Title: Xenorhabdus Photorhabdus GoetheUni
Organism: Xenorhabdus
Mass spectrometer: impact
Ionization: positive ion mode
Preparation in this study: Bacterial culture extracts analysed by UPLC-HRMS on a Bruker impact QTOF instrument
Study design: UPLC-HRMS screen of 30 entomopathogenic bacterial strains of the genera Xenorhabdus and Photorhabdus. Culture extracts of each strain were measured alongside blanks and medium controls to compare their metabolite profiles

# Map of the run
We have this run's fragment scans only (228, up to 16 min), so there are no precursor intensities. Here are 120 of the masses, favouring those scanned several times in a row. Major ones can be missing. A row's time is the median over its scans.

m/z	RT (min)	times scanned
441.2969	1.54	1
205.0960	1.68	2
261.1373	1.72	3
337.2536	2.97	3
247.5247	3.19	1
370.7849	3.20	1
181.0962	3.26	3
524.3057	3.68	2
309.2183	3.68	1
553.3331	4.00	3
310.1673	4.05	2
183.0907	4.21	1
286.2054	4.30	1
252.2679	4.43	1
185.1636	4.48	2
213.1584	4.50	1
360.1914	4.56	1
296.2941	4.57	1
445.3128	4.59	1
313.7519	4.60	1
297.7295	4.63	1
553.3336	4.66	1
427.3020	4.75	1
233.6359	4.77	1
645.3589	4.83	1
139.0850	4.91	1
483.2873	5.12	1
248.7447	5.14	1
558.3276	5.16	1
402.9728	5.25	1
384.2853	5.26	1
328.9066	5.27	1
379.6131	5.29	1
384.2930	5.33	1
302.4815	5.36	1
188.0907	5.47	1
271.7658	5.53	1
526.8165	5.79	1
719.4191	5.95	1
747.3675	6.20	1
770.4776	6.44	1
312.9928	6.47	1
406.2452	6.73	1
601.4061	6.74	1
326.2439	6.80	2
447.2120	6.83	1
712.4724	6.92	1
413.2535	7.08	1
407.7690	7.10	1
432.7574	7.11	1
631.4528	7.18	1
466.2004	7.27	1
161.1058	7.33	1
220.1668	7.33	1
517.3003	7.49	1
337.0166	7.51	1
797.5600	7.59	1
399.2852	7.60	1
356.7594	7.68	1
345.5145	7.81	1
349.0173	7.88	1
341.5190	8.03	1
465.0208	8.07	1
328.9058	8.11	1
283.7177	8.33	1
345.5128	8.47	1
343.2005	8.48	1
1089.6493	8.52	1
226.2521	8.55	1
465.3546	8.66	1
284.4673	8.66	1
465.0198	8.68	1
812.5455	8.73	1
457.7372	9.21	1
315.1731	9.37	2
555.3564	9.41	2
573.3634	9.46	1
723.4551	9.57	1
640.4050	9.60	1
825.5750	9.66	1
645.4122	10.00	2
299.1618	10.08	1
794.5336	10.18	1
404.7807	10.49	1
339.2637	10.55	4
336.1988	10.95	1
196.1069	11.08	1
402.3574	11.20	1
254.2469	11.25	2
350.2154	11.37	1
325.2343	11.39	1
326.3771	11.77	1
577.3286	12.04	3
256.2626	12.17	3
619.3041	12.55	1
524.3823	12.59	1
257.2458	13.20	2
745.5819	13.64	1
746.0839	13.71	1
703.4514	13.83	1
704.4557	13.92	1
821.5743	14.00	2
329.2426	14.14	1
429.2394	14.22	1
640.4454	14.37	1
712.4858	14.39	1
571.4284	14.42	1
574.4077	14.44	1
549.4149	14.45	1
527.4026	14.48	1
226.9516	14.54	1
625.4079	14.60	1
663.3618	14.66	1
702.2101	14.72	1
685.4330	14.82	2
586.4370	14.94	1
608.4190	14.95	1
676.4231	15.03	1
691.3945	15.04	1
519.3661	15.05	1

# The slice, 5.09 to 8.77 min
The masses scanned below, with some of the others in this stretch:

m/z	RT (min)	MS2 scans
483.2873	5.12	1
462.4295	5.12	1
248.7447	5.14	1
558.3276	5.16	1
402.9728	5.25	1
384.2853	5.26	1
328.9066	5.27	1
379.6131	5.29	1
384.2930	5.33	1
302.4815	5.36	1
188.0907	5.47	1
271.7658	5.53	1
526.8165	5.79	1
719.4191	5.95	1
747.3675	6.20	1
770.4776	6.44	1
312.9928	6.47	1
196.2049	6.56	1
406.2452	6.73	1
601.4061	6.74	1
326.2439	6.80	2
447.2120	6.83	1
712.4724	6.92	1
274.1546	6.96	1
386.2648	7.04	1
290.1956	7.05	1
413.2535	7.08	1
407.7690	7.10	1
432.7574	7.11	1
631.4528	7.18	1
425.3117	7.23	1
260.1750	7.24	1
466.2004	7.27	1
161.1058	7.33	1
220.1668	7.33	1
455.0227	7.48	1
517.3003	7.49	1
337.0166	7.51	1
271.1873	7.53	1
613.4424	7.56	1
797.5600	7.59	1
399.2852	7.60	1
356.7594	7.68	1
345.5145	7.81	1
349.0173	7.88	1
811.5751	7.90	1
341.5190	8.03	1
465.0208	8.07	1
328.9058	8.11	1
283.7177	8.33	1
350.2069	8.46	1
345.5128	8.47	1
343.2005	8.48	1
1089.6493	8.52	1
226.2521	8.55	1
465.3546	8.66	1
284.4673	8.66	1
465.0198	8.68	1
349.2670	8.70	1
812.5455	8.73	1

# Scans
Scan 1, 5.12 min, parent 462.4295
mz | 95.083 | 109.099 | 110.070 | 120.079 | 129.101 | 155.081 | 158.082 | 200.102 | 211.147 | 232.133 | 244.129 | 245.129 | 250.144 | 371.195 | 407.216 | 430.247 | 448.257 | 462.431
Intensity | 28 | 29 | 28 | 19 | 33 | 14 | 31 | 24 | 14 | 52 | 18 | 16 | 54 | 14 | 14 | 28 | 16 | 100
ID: No annotation.

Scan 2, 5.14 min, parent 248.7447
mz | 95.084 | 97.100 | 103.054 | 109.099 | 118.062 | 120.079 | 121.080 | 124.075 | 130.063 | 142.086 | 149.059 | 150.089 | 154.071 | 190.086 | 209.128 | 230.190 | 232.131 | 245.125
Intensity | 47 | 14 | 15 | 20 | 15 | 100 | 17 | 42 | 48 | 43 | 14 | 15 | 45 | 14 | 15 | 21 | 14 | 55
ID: Unassigned.

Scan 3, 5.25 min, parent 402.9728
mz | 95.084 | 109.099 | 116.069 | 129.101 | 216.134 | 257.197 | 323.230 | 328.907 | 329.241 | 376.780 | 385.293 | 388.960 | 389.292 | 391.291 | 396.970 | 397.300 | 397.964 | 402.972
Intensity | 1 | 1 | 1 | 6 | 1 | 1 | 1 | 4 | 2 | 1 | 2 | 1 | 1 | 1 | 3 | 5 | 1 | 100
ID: Fragments with one fitting formula: 116.069 C5H10NO2+.

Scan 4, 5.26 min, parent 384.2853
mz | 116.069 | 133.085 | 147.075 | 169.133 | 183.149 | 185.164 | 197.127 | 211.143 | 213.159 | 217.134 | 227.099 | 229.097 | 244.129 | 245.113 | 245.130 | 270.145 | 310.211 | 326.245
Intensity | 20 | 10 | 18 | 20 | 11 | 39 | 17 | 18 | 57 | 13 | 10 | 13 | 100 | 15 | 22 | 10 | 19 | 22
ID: Fragments with one fitting formula: 116.069 C5H10NO2+.

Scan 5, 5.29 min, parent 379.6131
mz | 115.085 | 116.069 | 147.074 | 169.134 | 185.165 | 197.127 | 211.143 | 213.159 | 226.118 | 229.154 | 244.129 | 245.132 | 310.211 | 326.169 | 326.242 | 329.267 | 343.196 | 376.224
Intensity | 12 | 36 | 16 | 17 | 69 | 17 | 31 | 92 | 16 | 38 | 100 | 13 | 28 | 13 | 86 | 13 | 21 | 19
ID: Fragments with one fitting formula: 169.134 C9H17N2O+, 116.069 C5H10NO2+, 115.085 C5H11N2O+.

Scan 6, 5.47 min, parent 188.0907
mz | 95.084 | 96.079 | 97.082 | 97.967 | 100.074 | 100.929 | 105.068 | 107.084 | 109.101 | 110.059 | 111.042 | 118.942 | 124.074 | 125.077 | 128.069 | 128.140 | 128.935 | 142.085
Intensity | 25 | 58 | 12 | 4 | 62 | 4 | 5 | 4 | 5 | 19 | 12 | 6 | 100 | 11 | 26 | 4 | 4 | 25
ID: Likely formula C8H13NO4 ([M+H]+, ion C8H14NO4+).
Assigned peaks: 142.085 C7H12NO2+; 128.069 C6H10NO2+; 124.074 C7H10NO+; 111.042 C6H7O2+; 110.059 C6H8NO+; 100.074 C5H10NO+; 96.079 C6H10N+; 95.084 C7H11+

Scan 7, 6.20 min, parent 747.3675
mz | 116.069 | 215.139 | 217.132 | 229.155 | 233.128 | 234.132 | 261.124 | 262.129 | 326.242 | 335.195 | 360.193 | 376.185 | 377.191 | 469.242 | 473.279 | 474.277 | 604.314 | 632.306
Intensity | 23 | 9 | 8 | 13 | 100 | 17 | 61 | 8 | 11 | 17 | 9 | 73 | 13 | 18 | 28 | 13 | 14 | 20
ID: Likely formula C39H50N6O9 ([M+H]+, ion C39H51N6O9+). Class: Polypeptides.
Assigned peaks: 632.306 C34H42N5O7+; 217.132 C13H17N2O+; 116.069 C5H10NO2+

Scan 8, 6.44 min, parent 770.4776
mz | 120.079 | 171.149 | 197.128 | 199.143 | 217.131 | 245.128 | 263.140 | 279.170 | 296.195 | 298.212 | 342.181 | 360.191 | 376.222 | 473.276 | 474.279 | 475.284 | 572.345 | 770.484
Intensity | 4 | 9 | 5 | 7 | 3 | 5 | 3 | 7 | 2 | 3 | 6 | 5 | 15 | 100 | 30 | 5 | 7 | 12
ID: Likely formula C40H63N7O8 ([M+H]+, ion C40H64N7O8+).
Ranked candidates for C40H63N7O8 [M+H]+: CC(C)CC(NC(=O)C(Cc1ccccc1)NC(=O)C1CCCN1C(=O)C1CCCN1C(=O)C(NC(=O)C(NC(=O)C(N)C(C)C)C(C)C)C(C)C)C(=O)O (in silico): 0.15; not listed: 0.85
Assigned peaks: 199.143 C10H19N2O2+; 197.128 C10H17N2O2+; 171.149 C9H19N2O+

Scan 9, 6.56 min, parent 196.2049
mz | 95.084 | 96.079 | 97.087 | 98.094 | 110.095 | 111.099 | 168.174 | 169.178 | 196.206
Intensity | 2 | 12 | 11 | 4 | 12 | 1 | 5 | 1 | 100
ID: Best ion formula, uncertain: C13H26N+.
Ranked candidates for C13H25N [M+H]+: CCCCCCCCC1=NCCCC1 (in silico): 0.11; 5-nonyl-3,4-dihydro-2H-pyrrole, CCCCCCCCCC1=NCCC1: 0.09; not listed: 0.80
Assigned peaks: 196.206 C13H26N+ (precursor); 168.174 C11H22N+; 110.095 C7H12N+; 98.094 C6H12N+; 96.079 C6H10N+; 95.084 C7H11+

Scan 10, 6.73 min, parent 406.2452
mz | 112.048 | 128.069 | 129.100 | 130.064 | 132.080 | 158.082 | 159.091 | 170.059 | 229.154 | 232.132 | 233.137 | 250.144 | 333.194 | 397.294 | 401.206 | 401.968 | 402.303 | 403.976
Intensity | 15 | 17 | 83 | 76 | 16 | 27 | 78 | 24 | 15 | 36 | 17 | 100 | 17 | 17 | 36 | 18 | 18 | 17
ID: Formula candidates: C25H32N3O2+ 0.08.

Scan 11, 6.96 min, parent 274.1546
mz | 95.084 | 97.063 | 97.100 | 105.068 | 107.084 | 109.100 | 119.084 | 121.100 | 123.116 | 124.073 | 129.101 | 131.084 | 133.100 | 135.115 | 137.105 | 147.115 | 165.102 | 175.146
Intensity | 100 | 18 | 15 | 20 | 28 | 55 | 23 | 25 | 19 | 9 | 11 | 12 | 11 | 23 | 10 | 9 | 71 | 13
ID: Formula candidates: C15H20N3O2+ 0.55. The first would be C15H19N3O2 as [M+H]+. Under C15H20N3O2+: fragments: 175.146 C13H19+, 165.102 C9H13N2O+, 147.115 C11H15+, 137.105 C8H13N2+, 135.115 C10H15+, 133.100 C10H13+, 131.084 C10H11+, 124.073 C7H10NO+, 123.116 C9H15+, 121.100 C9H13+, 119.084 C9H11+, 109.100 C8H13+, 107.084 C8H11+, 105.068 C8H9+, 97.100 C7H13+, 97.063 C6H9O+, 95.084 C7H11+.

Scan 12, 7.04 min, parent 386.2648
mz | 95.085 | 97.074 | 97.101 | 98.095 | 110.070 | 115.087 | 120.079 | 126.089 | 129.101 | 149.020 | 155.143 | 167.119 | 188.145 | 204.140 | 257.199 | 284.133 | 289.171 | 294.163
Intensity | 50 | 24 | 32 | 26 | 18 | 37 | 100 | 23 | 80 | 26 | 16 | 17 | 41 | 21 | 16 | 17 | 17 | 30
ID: Fragments with one fitting formula: 155.143 C10H19O+, 115.087 C5H11N2O+, 98.095 C6H12N+, 97.101 C7H13+.

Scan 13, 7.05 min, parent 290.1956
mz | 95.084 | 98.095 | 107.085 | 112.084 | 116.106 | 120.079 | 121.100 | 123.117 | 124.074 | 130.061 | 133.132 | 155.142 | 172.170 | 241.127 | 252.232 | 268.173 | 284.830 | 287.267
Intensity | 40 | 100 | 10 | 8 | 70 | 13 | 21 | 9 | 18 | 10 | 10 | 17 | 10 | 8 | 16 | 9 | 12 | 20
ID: Fragments with one fitting formula: 133.132 C6H17N2O+, 123.117 C9H15+, 98.095 C6H12N+. Formula candidates: C14H28NO5+ 0.34.

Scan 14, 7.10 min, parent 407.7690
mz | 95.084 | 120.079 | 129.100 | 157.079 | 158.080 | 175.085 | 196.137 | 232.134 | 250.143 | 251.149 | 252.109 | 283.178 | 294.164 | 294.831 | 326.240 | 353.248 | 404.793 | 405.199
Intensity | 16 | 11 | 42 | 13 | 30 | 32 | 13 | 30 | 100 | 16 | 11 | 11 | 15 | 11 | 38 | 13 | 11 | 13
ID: Unknown.

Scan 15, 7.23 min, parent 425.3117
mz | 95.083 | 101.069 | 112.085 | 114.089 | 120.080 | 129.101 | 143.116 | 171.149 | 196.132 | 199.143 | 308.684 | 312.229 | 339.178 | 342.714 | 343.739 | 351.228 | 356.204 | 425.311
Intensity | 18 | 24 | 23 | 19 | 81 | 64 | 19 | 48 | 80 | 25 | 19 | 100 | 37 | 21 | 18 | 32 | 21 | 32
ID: Fragments with one fitting formula: 171.149 C9H19N2O+, 101.069 C4H9N2O+. Formula candidates: C27H41N2O2+ 0.10.

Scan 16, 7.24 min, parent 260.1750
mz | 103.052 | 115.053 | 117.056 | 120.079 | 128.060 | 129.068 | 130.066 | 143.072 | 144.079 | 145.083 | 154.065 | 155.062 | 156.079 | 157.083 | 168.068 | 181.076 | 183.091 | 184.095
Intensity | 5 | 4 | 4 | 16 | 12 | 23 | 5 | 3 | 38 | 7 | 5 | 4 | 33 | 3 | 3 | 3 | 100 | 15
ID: Formula candidates: C15H22N3O+ 0.35.

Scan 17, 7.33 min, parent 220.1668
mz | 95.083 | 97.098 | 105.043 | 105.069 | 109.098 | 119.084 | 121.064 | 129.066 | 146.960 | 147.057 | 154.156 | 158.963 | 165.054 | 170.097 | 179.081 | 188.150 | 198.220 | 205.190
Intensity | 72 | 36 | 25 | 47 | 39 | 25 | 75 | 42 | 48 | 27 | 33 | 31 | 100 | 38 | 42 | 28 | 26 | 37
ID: Fragments with one fitting formula: 154.156 C10H20N+, 97.098 C7H13+.

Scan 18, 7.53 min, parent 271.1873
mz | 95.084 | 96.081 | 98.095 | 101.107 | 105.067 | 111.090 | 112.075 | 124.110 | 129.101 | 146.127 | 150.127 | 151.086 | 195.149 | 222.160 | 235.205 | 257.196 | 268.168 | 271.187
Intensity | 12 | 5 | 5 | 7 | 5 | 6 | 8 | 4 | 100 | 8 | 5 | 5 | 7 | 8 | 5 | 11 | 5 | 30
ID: Fragments with one fitting formula: 146.127 C6H16N3O+, 101.107 C5H13N2+, 96.081 C6H10N+.

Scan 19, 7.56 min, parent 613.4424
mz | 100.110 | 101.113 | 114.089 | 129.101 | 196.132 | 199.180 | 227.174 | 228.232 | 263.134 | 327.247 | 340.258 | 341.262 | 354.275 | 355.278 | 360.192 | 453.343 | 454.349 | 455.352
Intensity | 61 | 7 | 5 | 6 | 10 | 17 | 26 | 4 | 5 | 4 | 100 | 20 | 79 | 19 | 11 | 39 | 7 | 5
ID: Likely formula C34H56N6O4 ([M+H]+, ion C34H57N6O4+). This scan alone may not settle the call.
Ranked candidates for C34H56N6O4 [M+H]+: CC(C)C(NC(=O)C(C(C)C)N(C)C)C(=O)N(C)C(C(=O)N(C)C(C(=O)NCCc1c[nH]c2ccccc12)C(C)C)C(C)C (in silico): 0.12; not listed: 0.88
Assigned peaks: 454.349 C27H44N5O+; 360.192 C19H26N3O4+; 263.134 C14H19N2O3+; 227.174 C12H23N2O2+; 199.180 C11H23N2O+; 196.132 C11H18NO2+; 114.089 C6H12NO+; 100.110 C6H14N+

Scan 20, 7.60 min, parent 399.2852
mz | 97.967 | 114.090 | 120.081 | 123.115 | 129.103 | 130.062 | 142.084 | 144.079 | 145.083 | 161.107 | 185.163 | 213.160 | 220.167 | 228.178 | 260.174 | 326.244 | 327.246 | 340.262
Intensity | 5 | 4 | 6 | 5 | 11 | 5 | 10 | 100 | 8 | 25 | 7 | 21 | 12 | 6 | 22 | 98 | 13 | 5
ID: Formula candidates: C21H39N2O5+ 0.12.

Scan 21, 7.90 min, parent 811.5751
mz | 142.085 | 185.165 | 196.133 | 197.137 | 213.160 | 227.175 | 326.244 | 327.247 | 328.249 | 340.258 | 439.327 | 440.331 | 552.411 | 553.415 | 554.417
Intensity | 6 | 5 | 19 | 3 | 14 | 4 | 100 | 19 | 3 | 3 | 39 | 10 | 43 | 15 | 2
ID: [M+H]+ of C44H74N8O6; a weak lead is CNC(C(=O)NC(C(=O)N(C)C(C(=O)N(C)C(C(=O)N(C)C(C(=O)NC(C(=O)NCCc1c[nH]c2ccccc12)C(C)C)C(C)C)C(C)C)C(C)C)C(C)C)C(C)C or something close to it.
Ranked candidates for C44H74N8O6 [M+H]+: CNC(C(=O)NC(C(=O)N(C)C(C(=O)N(C)C(C(=O)N(C)C(C(=O)NC(C(=O)NCCc1c[nH]c2ccccc12)C(C)C)C(C)C)C(C)C)C(C)C)C(C)C)C(C)C: 0.35; not listed: 0.65
Assigned peaks: 196.133 C11H18NO2+; 185.165 C10H21N2O+; 142.085 C7H12NO2+

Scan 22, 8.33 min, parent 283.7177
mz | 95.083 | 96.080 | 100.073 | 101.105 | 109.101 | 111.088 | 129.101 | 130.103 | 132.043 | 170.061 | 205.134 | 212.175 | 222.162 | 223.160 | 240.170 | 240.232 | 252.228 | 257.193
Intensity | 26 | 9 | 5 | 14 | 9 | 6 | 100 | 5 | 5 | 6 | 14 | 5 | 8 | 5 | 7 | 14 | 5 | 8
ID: No confident match or formula.

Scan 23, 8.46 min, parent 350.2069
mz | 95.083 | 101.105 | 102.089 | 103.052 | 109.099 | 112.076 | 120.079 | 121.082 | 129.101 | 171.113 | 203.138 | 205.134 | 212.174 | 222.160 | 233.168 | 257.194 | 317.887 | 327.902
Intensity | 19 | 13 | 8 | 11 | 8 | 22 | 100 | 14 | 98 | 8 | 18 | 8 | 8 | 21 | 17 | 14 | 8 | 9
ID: Best ion formula, uncertain: C18H28N3O4+.
Assigned peaks: 212.174 C11H22N3O+; 205.134 C12H17N2O+; 203.138 C9H19N2O3+; 171.113 C8H15N2O2+; 120.079 C8H10N+; 112.076 C6H10NO+; 109.099 C8H13+; 103.052 C8H7+; 102.089 C5H12NO+; 101.105 C5H13N2+; 95.083 C7H11+

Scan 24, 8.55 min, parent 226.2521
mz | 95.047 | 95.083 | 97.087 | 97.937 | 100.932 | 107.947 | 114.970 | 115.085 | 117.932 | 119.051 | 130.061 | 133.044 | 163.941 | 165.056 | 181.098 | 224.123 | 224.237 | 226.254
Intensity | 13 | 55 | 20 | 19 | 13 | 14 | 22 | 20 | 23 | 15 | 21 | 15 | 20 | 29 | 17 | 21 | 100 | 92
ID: Best ion formula, uncertain: C15H32N+. Some main peaks are unassigned, so the spectrum may be mixed.

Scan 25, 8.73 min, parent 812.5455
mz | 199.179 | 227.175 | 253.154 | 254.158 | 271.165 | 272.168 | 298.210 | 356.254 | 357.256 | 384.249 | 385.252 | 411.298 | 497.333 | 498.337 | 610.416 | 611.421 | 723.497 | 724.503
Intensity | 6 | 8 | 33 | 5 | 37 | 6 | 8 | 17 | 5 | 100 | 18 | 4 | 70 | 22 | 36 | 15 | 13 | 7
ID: Likely formula C40H73N7O10 ([M+H]+, ion C40H74N7O10+).
Assigned peaks: 723.497 C37H67N6O8+; 298.210 C15H28N3O3+; 227.175 C12H23N2O2+; 199.179 C11H23N2O+

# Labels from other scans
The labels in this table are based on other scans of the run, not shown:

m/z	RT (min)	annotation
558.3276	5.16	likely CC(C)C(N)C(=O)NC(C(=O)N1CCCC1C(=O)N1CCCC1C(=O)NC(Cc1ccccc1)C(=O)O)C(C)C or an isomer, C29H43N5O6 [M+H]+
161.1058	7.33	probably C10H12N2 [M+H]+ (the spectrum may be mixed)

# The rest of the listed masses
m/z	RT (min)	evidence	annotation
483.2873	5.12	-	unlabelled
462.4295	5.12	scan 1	unlabelled
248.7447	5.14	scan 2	unlabelled
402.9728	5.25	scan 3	unlabelled
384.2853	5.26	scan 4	unlabelled
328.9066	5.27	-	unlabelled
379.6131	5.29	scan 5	unlabelled
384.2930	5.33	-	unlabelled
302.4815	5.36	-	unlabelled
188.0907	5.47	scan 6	probably C8H13NO4 [M+H]+
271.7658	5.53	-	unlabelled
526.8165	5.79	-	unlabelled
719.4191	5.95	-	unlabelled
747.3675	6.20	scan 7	probably C39H50N6O9 [M+H]+
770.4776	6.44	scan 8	probably C40H63N7O8 [M+H]+
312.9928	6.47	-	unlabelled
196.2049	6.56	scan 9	tentatively C13H26N+
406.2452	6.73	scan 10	unlabelled
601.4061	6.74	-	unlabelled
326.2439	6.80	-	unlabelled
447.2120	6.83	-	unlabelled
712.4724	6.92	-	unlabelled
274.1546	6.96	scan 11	unlabelled
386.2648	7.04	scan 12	unlabelled
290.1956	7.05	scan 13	unlabelled
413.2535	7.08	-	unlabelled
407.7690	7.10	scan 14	unlabelled
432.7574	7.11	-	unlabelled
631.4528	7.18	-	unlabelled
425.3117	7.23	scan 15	unlabelled
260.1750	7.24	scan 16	unlabelled
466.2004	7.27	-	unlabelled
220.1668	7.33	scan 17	unlabelled
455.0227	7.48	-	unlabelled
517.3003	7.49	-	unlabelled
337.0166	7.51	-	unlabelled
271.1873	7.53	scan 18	unlabelled
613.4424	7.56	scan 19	probably C34H56N6O4 [M+H]+
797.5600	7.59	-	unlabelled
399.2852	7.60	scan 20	unlabelled
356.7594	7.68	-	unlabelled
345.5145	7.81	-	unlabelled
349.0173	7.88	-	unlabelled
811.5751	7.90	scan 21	tentatively CNC(C(=O)NC(C(=O)N(C)C(C(=O)N(C)C(C(=O)N(C)C(C(=O)NC(C(=O)NCCc1c[nH]c2ccccc12)C(C)C)C(C)C)C(C)C)C(C)C)C(C)C)C(C)C or an isomer, C44H74N8O6 [M+H]+
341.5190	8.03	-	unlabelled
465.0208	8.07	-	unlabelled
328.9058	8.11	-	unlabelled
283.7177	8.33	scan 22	unlabelled
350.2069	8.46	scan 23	tentatively C18H28N3O4+
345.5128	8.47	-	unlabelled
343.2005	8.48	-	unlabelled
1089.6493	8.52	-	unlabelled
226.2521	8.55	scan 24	tentatively C15H32N+ (the spectrum may be mixed)
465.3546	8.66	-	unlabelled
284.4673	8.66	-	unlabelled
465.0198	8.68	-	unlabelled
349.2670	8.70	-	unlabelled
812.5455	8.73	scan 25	probably C40H73N7O10 [M+H]+